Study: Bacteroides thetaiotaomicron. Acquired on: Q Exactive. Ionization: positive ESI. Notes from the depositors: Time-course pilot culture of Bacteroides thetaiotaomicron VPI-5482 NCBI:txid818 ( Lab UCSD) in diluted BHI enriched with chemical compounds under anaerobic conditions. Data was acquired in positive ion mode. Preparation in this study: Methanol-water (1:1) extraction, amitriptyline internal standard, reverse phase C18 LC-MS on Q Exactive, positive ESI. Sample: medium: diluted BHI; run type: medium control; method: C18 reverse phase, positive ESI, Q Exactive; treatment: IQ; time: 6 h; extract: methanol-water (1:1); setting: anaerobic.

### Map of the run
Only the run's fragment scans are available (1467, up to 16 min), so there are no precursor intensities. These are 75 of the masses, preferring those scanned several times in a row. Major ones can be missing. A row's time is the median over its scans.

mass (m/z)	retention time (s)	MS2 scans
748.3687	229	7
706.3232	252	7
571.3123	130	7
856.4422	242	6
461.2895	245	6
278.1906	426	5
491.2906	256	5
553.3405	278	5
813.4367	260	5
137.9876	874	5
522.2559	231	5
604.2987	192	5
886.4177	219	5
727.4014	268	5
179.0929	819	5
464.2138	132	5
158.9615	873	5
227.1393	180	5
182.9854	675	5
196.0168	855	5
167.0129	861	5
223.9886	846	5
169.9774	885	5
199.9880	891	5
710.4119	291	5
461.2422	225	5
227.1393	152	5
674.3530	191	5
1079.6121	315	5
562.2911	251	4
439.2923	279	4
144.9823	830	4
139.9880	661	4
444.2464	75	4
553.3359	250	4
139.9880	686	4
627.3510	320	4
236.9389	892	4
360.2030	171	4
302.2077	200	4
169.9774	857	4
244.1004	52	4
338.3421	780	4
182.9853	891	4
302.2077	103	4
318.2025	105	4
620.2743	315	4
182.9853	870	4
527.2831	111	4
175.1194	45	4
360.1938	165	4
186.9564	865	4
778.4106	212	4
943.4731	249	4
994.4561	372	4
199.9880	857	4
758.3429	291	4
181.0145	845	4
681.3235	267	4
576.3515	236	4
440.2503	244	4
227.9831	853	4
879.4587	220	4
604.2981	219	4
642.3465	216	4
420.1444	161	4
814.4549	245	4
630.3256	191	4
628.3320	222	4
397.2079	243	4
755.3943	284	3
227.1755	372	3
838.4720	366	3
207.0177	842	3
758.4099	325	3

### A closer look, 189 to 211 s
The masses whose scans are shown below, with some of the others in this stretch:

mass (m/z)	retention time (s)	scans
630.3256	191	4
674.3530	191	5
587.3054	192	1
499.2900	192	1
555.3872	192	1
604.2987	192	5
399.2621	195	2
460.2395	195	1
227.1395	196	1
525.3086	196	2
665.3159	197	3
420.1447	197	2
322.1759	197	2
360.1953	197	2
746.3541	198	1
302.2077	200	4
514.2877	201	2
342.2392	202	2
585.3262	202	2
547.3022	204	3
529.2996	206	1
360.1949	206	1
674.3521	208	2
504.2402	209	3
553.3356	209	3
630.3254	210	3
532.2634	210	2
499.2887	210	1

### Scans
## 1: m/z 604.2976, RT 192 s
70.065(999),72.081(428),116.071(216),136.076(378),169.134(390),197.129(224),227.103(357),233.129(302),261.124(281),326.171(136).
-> Likely beta-casochemotide-1, CC(C)C(NC(=O)C1CCCN1C(=O)C(N)Cc1ccc(O)cc1)C(=O)NC(CCC(=O)O)C(=O)N1CCCC1C(=O)O or a close isomer (C29H41N5O9, [M+H]+). Likely class: Polypeptides.
Peak assignments: m/z 326.171 C15H24N3O5+; m/z 261.124 C14H17N2O3+; m/z 233.129 C13H17N2O2+; m/z 227.103 C10H15N2O4+; m/z 197.129 C10H17N2O2+; m/z 169.134 C9H17N2O+; m/z 136.076 C8H10NO+; m/z 116.071 C5H10NO2+; m/z 72.081 C4H10N+; m/z 70.065 C4H8N+

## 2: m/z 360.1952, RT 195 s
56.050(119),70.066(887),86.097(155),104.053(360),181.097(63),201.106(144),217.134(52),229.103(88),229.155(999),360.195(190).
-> C16H30N3O4S+; most likely C16H29N3O4S as [M+H]+. No structure assigned. Likely class: Carboxylic acids and derivatives.
Structure candidates for C16H29N3O4S [M+H]+, most likely first: Met-Pro-Leu, CSCCC(N)C(=O)N1CCCC1C(=O)NC(CC(C)C)C(=O)O, p=20%; Met-Pro-Ile, CCC(C)C(NC(=O)C1CCCN1C(=O)C(N)CCSC)C(=O)O, p=17%; something else, p=63%
Peak assignments: m/z 360.195 C16H30N3O4S+ (precursor); m/z 229.155 C11H21N2O3+ (loss of C5H9NOS); m/z 217.134 C13H17N2O+; m/z 201.106 C9H17N2OS+ (loss of C7H13NO3); m/z 181.097 C9H13N2O2+ (loss of C7H17NO2S); m/z 104.053 C4H10NS+; m/z 86.097 C5H12N+; m/z 70.066 C4H8N+; m/z 56.050 C3H6N+

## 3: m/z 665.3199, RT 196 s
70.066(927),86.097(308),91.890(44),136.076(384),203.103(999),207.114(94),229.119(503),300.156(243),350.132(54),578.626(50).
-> Fragments with one fitting formula: 136.076 C8H10NO+, 86.097 C5H12N+, 70.066 C4H8N+. Commonly read as 136.076 (tyrosine immonium), 86.097 (leucine or isoleucine immonium), 70.066 (proline immonium), though other structures fit. Candidate ion formulas, none certain: C38H46N2NaO7+, score 0.09.

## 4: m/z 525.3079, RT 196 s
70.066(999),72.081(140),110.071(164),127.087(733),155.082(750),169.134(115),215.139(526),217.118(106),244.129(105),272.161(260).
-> Fragments with one fitting formula: 169.134 C9H17N2O+, 155.082 C7H11N2O2+, 127.087 C6H11N2O+, 110.071 C5H8N3+, 72.081 C4H10N+, 70.066 C4H8N+. Commonly read as 110.071 (histidine immonium), 70.066 (proline immonium), though other structures fit. Candidate ion formulas, none certain: C29H41N4O5+, score 0.26.

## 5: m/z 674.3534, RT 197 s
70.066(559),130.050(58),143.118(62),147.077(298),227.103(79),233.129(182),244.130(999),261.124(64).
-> Tentatively CC(N)C(=O)NC(C(=O)N1CCCC1C(=O)NC(Cc1ccc(O)cc1)C(=O)N1CCCC1C(=O)NC(CCC(N)=O)C(=O)O)C(C)C or a related isomer (C32H47N7O9, [M+H]+). Likely class: Carboxylic acids and derivatives.
Peak assignments: m/z 261.124 C14H17N2O3+; m/z 244.130 C10H18N3O4+; m/z 233.129 C13H17N2O2+; m/z 227.103 C10H15N2O4+; m/z 147.077 C5H11N2O3+; m/z 143.118 C7H15N2O+; m/z 130.050 C5H8NO3+; m/z 70.066 C4H8N+

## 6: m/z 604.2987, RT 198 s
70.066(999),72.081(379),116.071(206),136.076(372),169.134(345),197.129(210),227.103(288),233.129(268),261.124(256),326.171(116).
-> Likely beta-casochemotide-1, CC(C)C(NC(=O)C1CCCN1C(=O)C(N)Cc1ccc(O)cc1)C(=O)NC(CCC(=O)O)C(=O)N1CCCC1C(=O)O or a close isomer (C29H41N5O9, [M+H]+). Likely class: Polypeptides.
Peak assignments: m/z 326.171 C15H24N3O5+; m/z 261.124 C14H17N2O3+; m/z 233.129 C13H17N2O2+; m/z 227.103 C10H15N2O4+; m/z 197.129 C10H17N2O2+; m/z 169.134 C9H17N2O+; m/z 136.076 C8H10NO+; m/z 116.071 C5H10NO2+; m/z 72.081 C4H10N+; m/z 70.066 C4H8N+

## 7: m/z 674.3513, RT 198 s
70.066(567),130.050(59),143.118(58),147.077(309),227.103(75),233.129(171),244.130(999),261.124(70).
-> Tentatively CC(N)C(=O)NC(C(=O)N1CCCC1C(=O)NC(Cc1ccc(O)cc1)C(=O)N1CCCC1C(=O)NC(CCC(N)=O)C(=O)O)C(C)C or a related isomer (C32H47N7O9, [M+H]+). Likely class: Carboxylic acids and derivatives.
Peak assignments: m/z 261.124 C14H17N2O3+; m/z 244.130 C10H18N3O4+; m/z 233.129 C13H17N2O2+; m/z 227.103 C10H15N2O4+; m/z 147.077 C5H11N2O3+; m/z 143.118 C7H15N2O+; m/z 130.050 C5H8NO3+; m/z 70.066 C4H8N+

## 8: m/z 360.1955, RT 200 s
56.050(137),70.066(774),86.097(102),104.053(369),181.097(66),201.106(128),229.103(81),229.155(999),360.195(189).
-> C16H30N3O4S+; most likely C16H29N3O4S as [M+H]+. No structure assigned. Likely class: Carboxylic acids and derivatives.
Structure candidates for C16H29N3O4S [M+H]+, most likely first: Met-Pro-Leu, CSCCC(N)C(=O)N1CCCC1C(=O)NC(CC(C)C)C(=O)O, p=20%; Met-Pro-Ile, CCC(C)C(NC(=O)C1CCCN1C(=O)C(N)CCSC)C(=O)O, p=17%; something else, p=63%
Peak assignments: m/z 360.195 C16H30N3O4S+ (precursor); m/z 229.155 C11H21N2O3+ (loss of C5H9NOS); m/z 201.106 C9H17N2OS+ (loss of C7H13NO3); m/z 181.097 C9H13N2O2+ (loss of C7H17NO2S); m/z 104.053 C4H10NS+; m/z 86.097 C5H12N+; m/z 70.066 C4H8N+; m/z 56.050 C3H6N+

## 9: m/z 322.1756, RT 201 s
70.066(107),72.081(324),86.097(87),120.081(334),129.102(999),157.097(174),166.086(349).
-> Tentatively Val-Gly-Phe, CC(C)C(N)C(=O)NCC(=O)NC(Cc1ccccc1)C(=O)O or a related isomer (C16H23N3O4, [M+H]+). Likely class: Polypeptides.
Peak assignments: m/z 166.086 C9H12NO2+ (loss of C7H12N2O2); m/z 157.097 C7H13N2O2+ (loss of C9H11NO2); m/z 129.102 C6H13N2O+ (loss of C10H11NO3); m/z 120.081 C8H10N+; m/z 86.097 C5H12N+; m/z 72.081 C4H10N+; m/z 70.066 C4H8N+

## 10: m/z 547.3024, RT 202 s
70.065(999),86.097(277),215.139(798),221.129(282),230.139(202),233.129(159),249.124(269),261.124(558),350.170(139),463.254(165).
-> Candidate ion formulas, none certain: C29H43N2O8+, score 0.69. If C29H43N2O8+: fragment formulas: 261.124 C14H17N2O3+, 249.124 C13H17N2O3+, 233.129 C13H17N2O2+, 230.139 C11H20NO4+, 221.129 C12H17N2O2+, 215.139 C10H19N2O3+, 86.097 C5H12N+, 70.065 C4H8N+.

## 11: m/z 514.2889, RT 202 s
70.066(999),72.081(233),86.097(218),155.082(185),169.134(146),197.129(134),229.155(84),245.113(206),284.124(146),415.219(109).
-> C23H40N5O8+; most likely C23H39N5O8 as [M+H]+. No structure assigned. A better scan would help confirm this.
Structure candidates for C23H39N5O8 [M+H]+, most likely first: CC(C)CC(NC(=O)C(CCC(=O)O)NC(=O)CNC(=O)C1CCCN1C(=O)C(N)C(C)C)C(=O)O (in silico), p=7%; CCC(C)C(NC(=O)C(CCC(=O)O)NC(=O)CNC(=O)C1CCCN1C(=O)C(N)C(C)C)C(=O)O (in silico), p=3%; something else, p=90%
Peak assignments: m/z 415.219 C18H31N4O7+ (loss of C5H9NO); m/z 284.124 C12H18N3O5+; m/z 245.113 C10H17N2O5+; m/z 229.155 C11H21N2O3+; m/z 197.129 C10H17N2O2+; m/z 169.134 C9H17N2O+; m/z 155.082 C7H11N2O2+; m/z 86.097 C5H12N+; m/z 72.081 C4H10N+; m/z 70.066 C4H8N+

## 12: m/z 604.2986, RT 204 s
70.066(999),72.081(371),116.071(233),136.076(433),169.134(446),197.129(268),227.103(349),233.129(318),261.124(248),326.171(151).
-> Likely beta-casochemotide-1, CC(C)C(NC(=O)C1CCCN1C(=O)C(N)Cc1ccc(O)cc1)C(=O)NC(CCC(=O)O)C(=O)N1CCCC1C(=O)O or a close isomer (C29H41N5O9, [M+H]+). Likely class: Polypeptides.
Peak assignments: m/z 326.171 C15H24N3O5+; m/z 261.124 C14H17N2O3+; m/z 233.129 C13H17N2O2+; m/z 227.103 C10H15N2O4+; m/z 197.129 C10H17N2O2+; m/z 169.134 C9H17N2O+; m/z 136.076 C8H10NO+; m/z 116.071 C5H10NO2+; m/z 72.081 C4H10N+; m/z 70.066 C4H8N+

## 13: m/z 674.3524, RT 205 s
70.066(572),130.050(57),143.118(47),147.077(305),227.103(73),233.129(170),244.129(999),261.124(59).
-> Tentatively CC(N)C(=O)NC(C(=O)N1CCCC1C(=O)NC(Cc1ccc(O)cc1)C(=O)N1CCCC1C(=O)NC(CCC(N)=O)C(=O)O)C(C)C or a related isomer (C32H47N7O9, [M+H]+). Likely class: Carboxylic acids and derivatives.
Peak assignments: m/z 261.124 C14H17N2O3+; m/z 244.129 C10H18N3O4+; m/z 233.129 C13H17N2O2+; m/z 227.103 C10H15N2O4+; m/z 147.077 C5H11N2O3+; m/z 143.118 C7H15N2O+; m/z 130.050 C5H8NO3+; m/z 70.066 C4H8N+

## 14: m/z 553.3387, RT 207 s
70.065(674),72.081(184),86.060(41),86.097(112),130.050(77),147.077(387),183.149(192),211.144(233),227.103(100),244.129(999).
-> Fragments with one fitting formula: 147.077 C5H11N2O3+, 130.050 C5H8NO3+, 86.097 C5H12N+, 72.081 C4H10N+, 70.065 C4H8N+. Commonly read as 70.065 (proline immonium), though other structures fit. Candidate ion formulas, none certain: C31H45N4O5+, score 0.26.

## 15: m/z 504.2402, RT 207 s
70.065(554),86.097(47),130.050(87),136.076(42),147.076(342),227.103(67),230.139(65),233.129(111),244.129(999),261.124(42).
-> Candidate ion formulas, none certain: C18H38N3O13+, score 0.64. If C18H38N3O13+: assigned product ions: 261.124 C14H17N2O3+, 244.129 C10H18N3O4+, 233.129 C13H17N2O2+, 230.139 C11H20NO4+, 227.103 C10H15N2O4+, 147.076 C5H11N2O3+, 136.076 C8H10NO+, 130.050 C5H8NO3+, 86.097 C5H12N+, 70.065 C4H8N+.

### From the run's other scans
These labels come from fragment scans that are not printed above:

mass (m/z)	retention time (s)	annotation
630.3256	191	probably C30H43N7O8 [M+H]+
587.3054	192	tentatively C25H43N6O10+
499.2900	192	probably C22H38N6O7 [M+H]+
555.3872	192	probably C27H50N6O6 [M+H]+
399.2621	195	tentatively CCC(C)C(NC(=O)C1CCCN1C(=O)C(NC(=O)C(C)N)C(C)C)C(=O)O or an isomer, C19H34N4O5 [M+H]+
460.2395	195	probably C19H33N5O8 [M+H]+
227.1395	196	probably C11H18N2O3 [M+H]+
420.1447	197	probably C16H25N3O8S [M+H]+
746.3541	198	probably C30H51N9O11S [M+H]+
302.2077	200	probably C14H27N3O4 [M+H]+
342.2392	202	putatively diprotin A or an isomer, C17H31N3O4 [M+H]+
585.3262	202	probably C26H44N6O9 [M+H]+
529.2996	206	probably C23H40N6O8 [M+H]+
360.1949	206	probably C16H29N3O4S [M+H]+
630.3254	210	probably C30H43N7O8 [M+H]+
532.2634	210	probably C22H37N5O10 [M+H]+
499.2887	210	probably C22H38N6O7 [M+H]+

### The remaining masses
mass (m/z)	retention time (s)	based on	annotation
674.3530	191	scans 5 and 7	tentatively CC(N)C(=O)NC(C(=O)N1CCCC1C(=O)NC(Cc1ccc(O)cc1)C(=O)N1CCCC1C(=O)NC(CCC(N)=O)C(=O)O)C(C)C or an isomer, C32H47N7O9 [M+H]+
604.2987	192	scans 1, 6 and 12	likely beta-casochemotide-1 or an isomer, C29H41N5O9 [M+H]+
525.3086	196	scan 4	not assigned
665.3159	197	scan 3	not assigned
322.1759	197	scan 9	tentatively Val-Gly-Phe or an isomer, C16H23N3O4 [M+H]+
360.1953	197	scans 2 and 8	probably C16H29N3O4S [M+H]+
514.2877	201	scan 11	probably C23H39N5O8 [M+H]+
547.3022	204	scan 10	not assigned
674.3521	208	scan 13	tentatively CC(N)C(=O)NC(C(=O)N1CCCC1C(=O)NC(Cc1ccc(O)cc1)C(=O)N1CCCC1C(=O)NC(CCC(N)=O)C(=O)O)C(C)C or an isomer, C32H47N7O9 [M+H]+
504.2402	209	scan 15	not assigned
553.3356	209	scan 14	not assigned